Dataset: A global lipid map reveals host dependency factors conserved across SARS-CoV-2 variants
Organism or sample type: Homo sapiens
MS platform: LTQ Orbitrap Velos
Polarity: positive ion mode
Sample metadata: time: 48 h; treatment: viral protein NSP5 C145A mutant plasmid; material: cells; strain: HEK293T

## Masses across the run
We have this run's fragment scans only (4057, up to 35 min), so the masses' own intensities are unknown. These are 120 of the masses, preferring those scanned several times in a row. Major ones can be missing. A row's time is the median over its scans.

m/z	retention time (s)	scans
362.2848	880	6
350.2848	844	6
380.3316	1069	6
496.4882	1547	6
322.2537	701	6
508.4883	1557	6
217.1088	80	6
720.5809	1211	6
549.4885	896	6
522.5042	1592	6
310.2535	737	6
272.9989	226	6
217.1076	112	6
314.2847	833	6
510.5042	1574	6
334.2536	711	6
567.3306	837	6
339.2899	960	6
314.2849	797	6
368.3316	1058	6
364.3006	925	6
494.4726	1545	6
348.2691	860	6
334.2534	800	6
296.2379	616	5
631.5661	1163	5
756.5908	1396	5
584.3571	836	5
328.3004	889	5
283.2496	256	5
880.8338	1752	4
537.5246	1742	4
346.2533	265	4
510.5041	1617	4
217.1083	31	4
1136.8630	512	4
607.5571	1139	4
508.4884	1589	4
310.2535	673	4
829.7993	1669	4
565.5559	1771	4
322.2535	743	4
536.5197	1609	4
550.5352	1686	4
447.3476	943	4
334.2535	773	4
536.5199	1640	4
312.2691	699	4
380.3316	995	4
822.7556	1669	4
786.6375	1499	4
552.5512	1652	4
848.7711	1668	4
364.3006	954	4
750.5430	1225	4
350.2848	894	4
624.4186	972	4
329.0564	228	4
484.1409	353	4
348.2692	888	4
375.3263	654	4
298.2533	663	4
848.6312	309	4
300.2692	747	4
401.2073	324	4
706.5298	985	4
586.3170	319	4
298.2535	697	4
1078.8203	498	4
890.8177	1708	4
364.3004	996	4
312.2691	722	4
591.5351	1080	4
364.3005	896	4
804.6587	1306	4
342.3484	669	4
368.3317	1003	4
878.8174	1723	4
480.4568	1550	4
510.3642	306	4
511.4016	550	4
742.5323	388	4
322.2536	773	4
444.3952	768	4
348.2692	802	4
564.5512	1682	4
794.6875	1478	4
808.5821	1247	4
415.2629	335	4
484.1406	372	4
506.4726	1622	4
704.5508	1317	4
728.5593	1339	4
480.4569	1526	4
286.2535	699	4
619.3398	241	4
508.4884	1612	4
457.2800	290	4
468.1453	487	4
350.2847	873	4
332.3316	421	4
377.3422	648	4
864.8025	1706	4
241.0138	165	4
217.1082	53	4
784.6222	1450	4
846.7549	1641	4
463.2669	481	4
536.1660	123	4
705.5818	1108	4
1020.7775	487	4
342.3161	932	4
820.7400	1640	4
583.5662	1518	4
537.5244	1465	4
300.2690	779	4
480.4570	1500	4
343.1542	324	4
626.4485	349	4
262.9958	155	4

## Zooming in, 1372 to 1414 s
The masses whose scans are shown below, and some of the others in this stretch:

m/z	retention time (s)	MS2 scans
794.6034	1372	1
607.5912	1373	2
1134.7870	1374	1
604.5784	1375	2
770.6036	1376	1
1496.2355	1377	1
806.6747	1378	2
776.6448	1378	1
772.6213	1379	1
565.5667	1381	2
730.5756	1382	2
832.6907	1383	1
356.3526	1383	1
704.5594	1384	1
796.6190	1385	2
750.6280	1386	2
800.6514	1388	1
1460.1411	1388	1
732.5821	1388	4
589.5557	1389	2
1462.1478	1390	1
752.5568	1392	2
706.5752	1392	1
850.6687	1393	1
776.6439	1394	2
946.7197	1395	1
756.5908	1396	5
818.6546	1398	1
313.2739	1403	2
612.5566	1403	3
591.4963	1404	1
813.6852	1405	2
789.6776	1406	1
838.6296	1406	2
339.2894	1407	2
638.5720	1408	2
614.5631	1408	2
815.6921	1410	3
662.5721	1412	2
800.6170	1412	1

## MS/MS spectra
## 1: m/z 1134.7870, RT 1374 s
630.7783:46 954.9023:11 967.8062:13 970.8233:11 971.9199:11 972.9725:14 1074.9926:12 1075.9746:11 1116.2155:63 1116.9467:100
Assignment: Tentative composition C57H104N11O12+.

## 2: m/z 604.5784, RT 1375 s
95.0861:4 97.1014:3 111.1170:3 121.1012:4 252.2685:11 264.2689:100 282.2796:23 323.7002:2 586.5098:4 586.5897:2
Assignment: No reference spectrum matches. Candidate ion formulas, none certain: C38H74N3O2+, score 0.13.

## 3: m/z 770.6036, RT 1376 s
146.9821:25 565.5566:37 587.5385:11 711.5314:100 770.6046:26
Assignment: C42H86NNaO7P+; most likely C42H86NO7P as [M+Na]+. No structure assigned. (p = 0.87). Likely class: Glycerophospholipids.
Annotated peaks:
- 146.9821 C2H5NaO4P+
- 565.5566 C37H73O3+
- 711.5314 C39H77NaO7P+ (loss of C3H9N)
- 770.6046 C42H86NNaO7P+ (precursor)

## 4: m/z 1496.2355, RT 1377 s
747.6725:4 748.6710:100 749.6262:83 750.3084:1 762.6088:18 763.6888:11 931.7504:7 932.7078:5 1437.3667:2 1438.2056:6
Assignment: The ion is C84H173N2O14P2+. Another ion of the same compound would help confirm this. Some main peaks are unassigned, so the spectrum may be mixed.

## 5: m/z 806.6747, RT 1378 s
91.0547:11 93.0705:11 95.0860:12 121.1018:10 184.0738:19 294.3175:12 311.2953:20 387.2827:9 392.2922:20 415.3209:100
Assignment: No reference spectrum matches. No confident formula. Small ions: 121.1018 C9H13+, 95.0860 C7H11+, 93.0705 C7H9+, 91.0547 C7H7+.

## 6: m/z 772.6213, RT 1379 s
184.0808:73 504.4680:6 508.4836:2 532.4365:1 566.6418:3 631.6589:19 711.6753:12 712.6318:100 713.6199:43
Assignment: Tentative composition C44H87NO7P+.

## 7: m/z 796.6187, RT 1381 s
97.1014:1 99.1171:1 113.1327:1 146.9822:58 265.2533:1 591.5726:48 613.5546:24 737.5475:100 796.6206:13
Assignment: Tentative composition C44H88NNaO7P+. (p = 0.80). Likely class: Glycerophospholipids.
Annotated peaks:
- 146.9822 C2H5NaO4P+
- 591.5726 C39H75O3+
- 737.5475 C41H79NaO7P+ (loss of C3H9N)
- 796.6206 C44H88NNaO7P+ (precursor)

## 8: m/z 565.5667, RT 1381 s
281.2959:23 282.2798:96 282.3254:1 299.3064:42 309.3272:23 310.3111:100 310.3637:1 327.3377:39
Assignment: Likely N-[2-(hexadecanoylamino)ethyl]octadecanamide, CCCCCCCCCCCCCCCCCC(=O)NCCNC(=O)CCCCCCCCCCCCCCC or a close isomer (C36H72N2O2, [M+H]+). (p = 0.73). Likely class: Fatty Acyls.
Annotated peaks:
- 281.2959 C18H37N2+
- 282.2798 C18H36NO+
- 299.3064 C18H39N2O+
- 309.3272 C20H41N2+
- 310.3111 C20H40NO+
- 327.3377 C20H43N2O+

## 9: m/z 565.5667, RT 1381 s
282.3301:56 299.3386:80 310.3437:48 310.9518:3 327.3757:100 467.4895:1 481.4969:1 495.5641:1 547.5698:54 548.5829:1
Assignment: The ion is C36H73N2O2+. This scan alone may not settle the call.

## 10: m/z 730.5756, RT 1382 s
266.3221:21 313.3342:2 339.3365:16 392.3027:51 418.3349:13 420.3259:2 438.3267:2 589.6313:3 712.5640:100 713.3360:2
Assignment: Tentative composition C41H81NO7P+.

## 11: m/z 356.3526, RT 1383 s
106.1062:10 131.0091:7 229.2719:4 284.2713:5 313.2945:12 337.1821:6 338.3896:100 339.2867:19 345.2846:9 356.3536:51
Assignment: Tentative composition C22H46NO2+. Some main peaks are unassigned, so the spectrum may be mixed.

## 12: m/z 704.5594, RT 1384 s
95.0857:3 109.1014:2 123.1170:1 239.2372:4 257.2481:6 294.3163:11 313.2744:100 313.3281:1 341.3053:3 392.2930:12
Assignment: [M+H]+ of PE O-34:1, C39H78NO7P; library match, given at the level the spectrum supports. Only the total of carbons and double bonds is known. Compound class: ether phosphatidylethanolamine.
Annotated peaks:
- 95.0857 C7H11+
- 109.1014 C8H13+
- 123.1170 C9H15+
- 239.2372 C16H31O+
- 257.2481 C16H33O2+
- 294.3163 C20H40N+
- 313.2744 C19H37O3+
- 341.3053 C21H41O3+
- 392.2930 C20H43NO4P+

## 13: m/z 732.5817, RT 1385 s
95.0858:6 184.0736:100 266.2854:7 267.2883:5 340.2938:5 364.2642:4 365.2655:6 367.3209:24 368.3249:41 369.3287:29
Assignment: Tentative composition C41H81NO7P+. The selected precursor is its M+2 isotope peak. (p = 0.79)

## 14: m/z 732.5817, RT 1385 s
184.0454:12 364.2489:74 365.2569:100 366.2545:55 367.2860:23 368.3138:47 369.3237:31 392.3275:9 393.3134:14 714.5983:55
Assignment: Tentatively the lipid PE O-36:2 (C41H80NO7P, [M+H]+). The selected precursor is its M+2 isotope peak. (p = 0.57)

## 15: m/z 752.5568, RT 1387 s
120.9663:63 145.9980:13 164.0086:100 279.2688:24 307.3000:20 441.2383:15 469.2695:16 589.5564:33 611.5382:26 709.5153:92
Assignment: Tentative composition C41H80NNaO7P+. (p = 0.89). Likely class: Glycerophospholipids. This scan alone may not settle the call.
Annotated peaks:
- 145.9980 C2H6NNaO3P+
- 164.0086 C2H8NNaO4P+
- 279.2688 C19H35O+
- 307.3000 C21H39O+
- 441.2383 C21H39NaO6P+
- 469.2695 C23H43NaO6P+
- 611.5382 C39H72NaO3+
- 709.5153 C39H75NaO7P+ (loss of C2H5N)

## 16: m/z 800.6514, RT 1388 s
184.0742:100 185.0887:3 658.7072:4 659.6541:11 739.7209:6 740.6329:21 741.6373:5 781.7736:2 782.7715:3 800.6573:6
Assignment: Lipid: PC O-38:2 (C46H90NO7P, [M+H]+).
Annotated peaks:
- 184.0742 C5H15NO4P+
- 740.6329 C44H87NO5P+ (loss of C2H4O2)
- 800.6573 C46H91NO7P+ (precursor)

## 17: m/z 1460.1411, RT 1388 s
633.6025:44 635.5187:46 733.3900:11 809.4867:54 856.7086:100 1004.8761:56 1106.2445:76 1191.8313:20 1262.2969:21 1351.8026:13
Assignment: Tentative composition C82H161N2O14P2+. Another ion of the same compound would help confirm this. Some main peaks are unassigned, so the spectrum may be mixed.

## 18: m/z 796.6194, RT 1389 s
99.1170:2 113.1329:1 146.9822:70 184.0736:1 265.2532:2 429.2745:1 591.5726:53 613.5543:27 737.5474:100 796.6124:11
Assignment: Tentative composition C44H88NNaO7P+. (p = 0.80). Likely class: Glycerophospholipids.
Annotated peaks:
- 146.9822 C2H5NaO4P+
- 591.5726 C39H75O3+
- 737.5474 C41H79NaO7P+ (loss of C3H9N)
- 796.6124 C44H88NNaO7P+ (precursor)

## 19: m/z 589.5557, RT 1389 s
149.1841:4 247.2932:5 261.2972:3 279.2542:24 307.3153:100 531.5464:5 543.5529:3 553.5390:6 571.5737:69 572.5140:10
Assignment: The ion is C39H73O3+. This scan alone may not settle the call. Some main peaks are unassigned, so the spectrum may be mixed.

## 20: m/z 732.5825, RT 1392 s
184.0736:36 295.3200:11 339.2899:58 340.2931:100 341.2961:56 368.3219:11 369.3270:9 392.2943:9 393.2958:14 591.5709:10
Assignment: Tentative composition C41H81NO7P+. The selected precursor is its M+2 isotope peak. (p = 0.69)

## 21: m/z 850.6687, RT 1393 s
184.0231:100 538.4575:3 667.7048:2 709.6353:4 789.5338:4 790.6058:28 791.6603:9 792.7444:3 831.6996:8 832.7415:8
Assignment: Tentative composition C50H93NO7P+. This scan alone may not settle the call.

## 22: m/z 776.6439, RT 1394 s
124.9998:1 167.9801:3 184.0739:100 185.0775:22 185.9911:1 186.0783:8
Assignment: Likely the lipid PC O-36:1 (C44H88NO7P, [M+H]+). The selected precursor is its M+2 isotope peak. (p = 0.82)

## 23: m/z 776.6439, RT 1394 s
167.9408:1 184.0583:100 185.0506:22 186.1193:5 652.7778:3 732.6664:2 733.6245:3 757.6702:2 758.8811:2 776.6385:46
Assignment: Tentative composition C44H89NO7P+. The selected precursor is its M+2 isotope peak.

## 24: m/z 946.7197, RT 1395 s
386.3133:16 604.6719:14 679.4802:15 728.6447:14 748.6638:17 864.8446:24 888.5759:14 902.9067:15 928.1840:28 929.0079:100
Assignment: Tentative composition C52H100NO13+. This scan alone may not settle the call.

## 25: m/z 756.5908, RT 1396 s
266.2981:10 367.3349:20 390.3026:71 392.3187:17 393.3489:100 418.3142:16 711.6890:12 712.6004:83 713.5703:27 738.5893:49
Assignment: The ion is C43H83NO7P+. (p = 0.96). Likely class: Glycerophospholipids. This scan alone may not settle the call.
Annotated peaks:
- 390.3026 C24H40NO3+
- 393.3489 C22H50O3P+
- 712.6004 C42H83NO5P+ (loss of CO2)

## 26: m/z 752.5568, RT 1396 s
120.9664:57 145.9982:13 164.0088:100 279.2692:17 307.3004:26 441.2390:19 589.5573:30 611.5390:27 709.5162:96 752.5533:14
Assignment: C41H80NNaO7P+; most likely C41H80NO7P as [M+Na]+. No structure assigned. This scan alone may not settle the call. (p = 0.74).
Annotated peaks:
- 145.9982 C2H6NNaO3P+
- 164.0088 C2H8NNaO4P+
- 279.2692 C19H35O+
- 307.3004 C21H39O+
- 441.2390 C21H39NaO6P+
- 589.5573 C39H73O3+
- 611.5390 C39H72NaO3+
- 709.5162 C39H75NaO7P+ (loss of C2H5N)
- 752.5533 C41H80NNaO7P+ (precursor)

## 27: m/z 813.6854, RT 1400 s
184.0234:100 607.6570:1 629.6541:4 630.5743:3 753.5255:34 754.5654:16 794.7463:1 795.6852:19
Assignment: Tentative composition C47H94N2O6P+. This scan alone may not settle the call.

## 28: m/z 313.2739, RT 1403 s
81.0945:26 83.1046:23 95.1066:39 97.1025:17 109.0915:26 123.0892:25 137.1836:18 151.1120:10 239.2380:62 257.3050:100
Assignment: Tentative composition C19H37O3+. Some main peaks are unassigned, so the spectrum may be mixed.

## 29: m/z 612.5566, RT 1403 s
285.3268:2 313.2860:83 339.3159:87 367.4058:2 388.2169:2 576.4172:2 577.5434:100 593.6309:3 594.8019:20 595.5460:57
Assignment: Tentatively the lipid Cer 37:1;O4 (C37H73NO5, [M+H]+).

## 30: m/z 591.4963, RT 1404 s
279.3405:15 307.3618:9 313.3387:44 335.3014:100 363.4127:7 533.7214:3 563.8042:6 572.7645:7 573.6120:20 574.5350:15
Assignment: Tentative composition C35H68NaO5+. Another ion of the same compound would help confirm this.

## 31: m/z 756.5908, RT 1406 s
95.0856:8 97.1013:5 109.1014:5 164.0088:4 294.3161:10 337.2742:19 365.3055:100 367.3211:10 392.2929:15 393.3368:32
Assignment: The ion is C43H83NO7P+. (p = 1.00). Likely class: Glycerophospholipids.
Annotated peaks:
- 95.0856 C7H11+
- 97.1013 C7H13+
- 109.1014 C8H13+
- 294.3161 C20H40N+
- 337.2742 C21H37O3+
- 365.3055 C23H41O3+
- 367.3211 C23H43O3+
- 392.2929 C20H43NO4P+
- 393.3368 C25H45O3+

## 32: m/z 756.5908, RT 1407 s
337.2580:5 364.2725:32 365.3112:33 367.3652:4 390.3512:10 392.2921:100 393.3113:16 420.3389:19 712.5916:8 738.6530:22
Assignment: Tentative composition C43H83NO7P+. (p = 0.88). Likely class: Glycerophospholipids.
Annotated peaks:
- 392.2921 C20H43NO4P+

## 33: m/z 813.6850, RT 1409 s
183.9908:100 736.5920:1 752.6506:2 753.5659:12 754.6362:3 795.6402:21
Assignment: Tentative composition C47H94N2O6P+. This scan alone may not settle the call.

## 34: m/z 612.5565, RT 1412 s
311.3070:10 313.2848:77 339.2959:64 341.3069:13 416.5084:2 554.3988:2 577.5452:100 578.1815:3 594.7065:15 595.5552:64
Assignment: Tentative composition C37H74NO5+. (p = 0.82).
Annotated peaks:
- 341.3069 C21H41O3+

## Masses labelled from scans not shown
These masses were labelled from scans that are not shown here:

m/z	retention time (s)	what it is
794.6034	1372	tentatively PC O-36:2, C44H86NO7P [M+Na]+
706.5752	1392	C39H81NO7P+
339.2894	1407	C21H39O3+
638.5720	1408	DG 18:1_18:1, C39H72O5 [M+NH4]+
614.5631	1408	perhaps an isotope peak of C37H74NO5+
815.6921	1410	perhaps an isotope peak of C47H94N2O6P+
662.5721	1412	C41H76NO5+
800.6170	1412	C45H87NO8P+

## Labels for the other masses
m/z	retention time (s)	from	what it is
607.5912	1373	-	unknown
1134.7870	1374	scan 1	tentatively C57H104N11O12+
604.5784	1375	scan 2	unknown
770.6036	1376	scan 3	probably C42H86NO7P [M+Na]+
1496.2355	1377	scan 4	probably C84H173N2O14P2+ (the spectrum may be mixed)
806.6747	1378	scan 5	unknown
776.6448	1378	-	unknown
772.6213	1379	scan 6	tentatively C44H87NO7P+
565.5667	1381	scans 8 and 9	likely N-[2-(hexadecanoylamino)ethyl]octadecanamide or an isomer, C36H72N2O2 [M+H]+, usually a lab contaminant
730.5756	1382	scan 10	tentatively C41H81NO7P+
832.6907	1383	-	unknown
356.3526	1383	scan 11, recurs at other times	tentatively C22H46NO2+ (the spectrum may be mixed) (perhaps background, or a peak's tail)
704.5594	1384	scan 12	putatively PE O-34:1, C39H78NO7P [M+H]+
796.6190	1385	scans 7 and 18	tentatively C44H88NNaO7P+
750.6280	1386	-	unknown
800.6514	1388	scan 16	PC O-38:2, C46H90NO7P [M+H]+
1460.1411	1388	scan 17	tentatively C82H161N2O14P2+ (the spectrum may be mixed)
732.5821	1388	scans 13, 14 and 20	perhaps an isotope peak of C41H81NO7P+
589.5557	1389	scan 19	probably C39H73O3+ (the spectrum may be mixed)
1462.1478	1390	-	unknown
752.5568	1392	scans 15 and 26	probably C41H80NO7P [M+Na]+
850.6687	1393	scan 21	tentatively C50H93NO7P+
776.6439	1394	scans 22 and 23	perhaps an isotope peak of C44H89NO7P+
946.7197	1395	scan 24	tentatively C52H100NO13+
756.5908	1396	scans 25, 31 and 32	probably C43H83NO7P+
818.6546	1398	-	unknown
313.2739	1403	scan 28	tentatively C19H37O3+ (the spectrum may be mixed)
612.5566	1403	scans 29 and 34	tentatively Cer 37:1;O4, C37H73NO5 [M+H]+
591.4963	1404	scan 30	tentatively C35H68NaO5+
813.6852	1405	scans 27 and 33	tentatively C47H94N2O6P+
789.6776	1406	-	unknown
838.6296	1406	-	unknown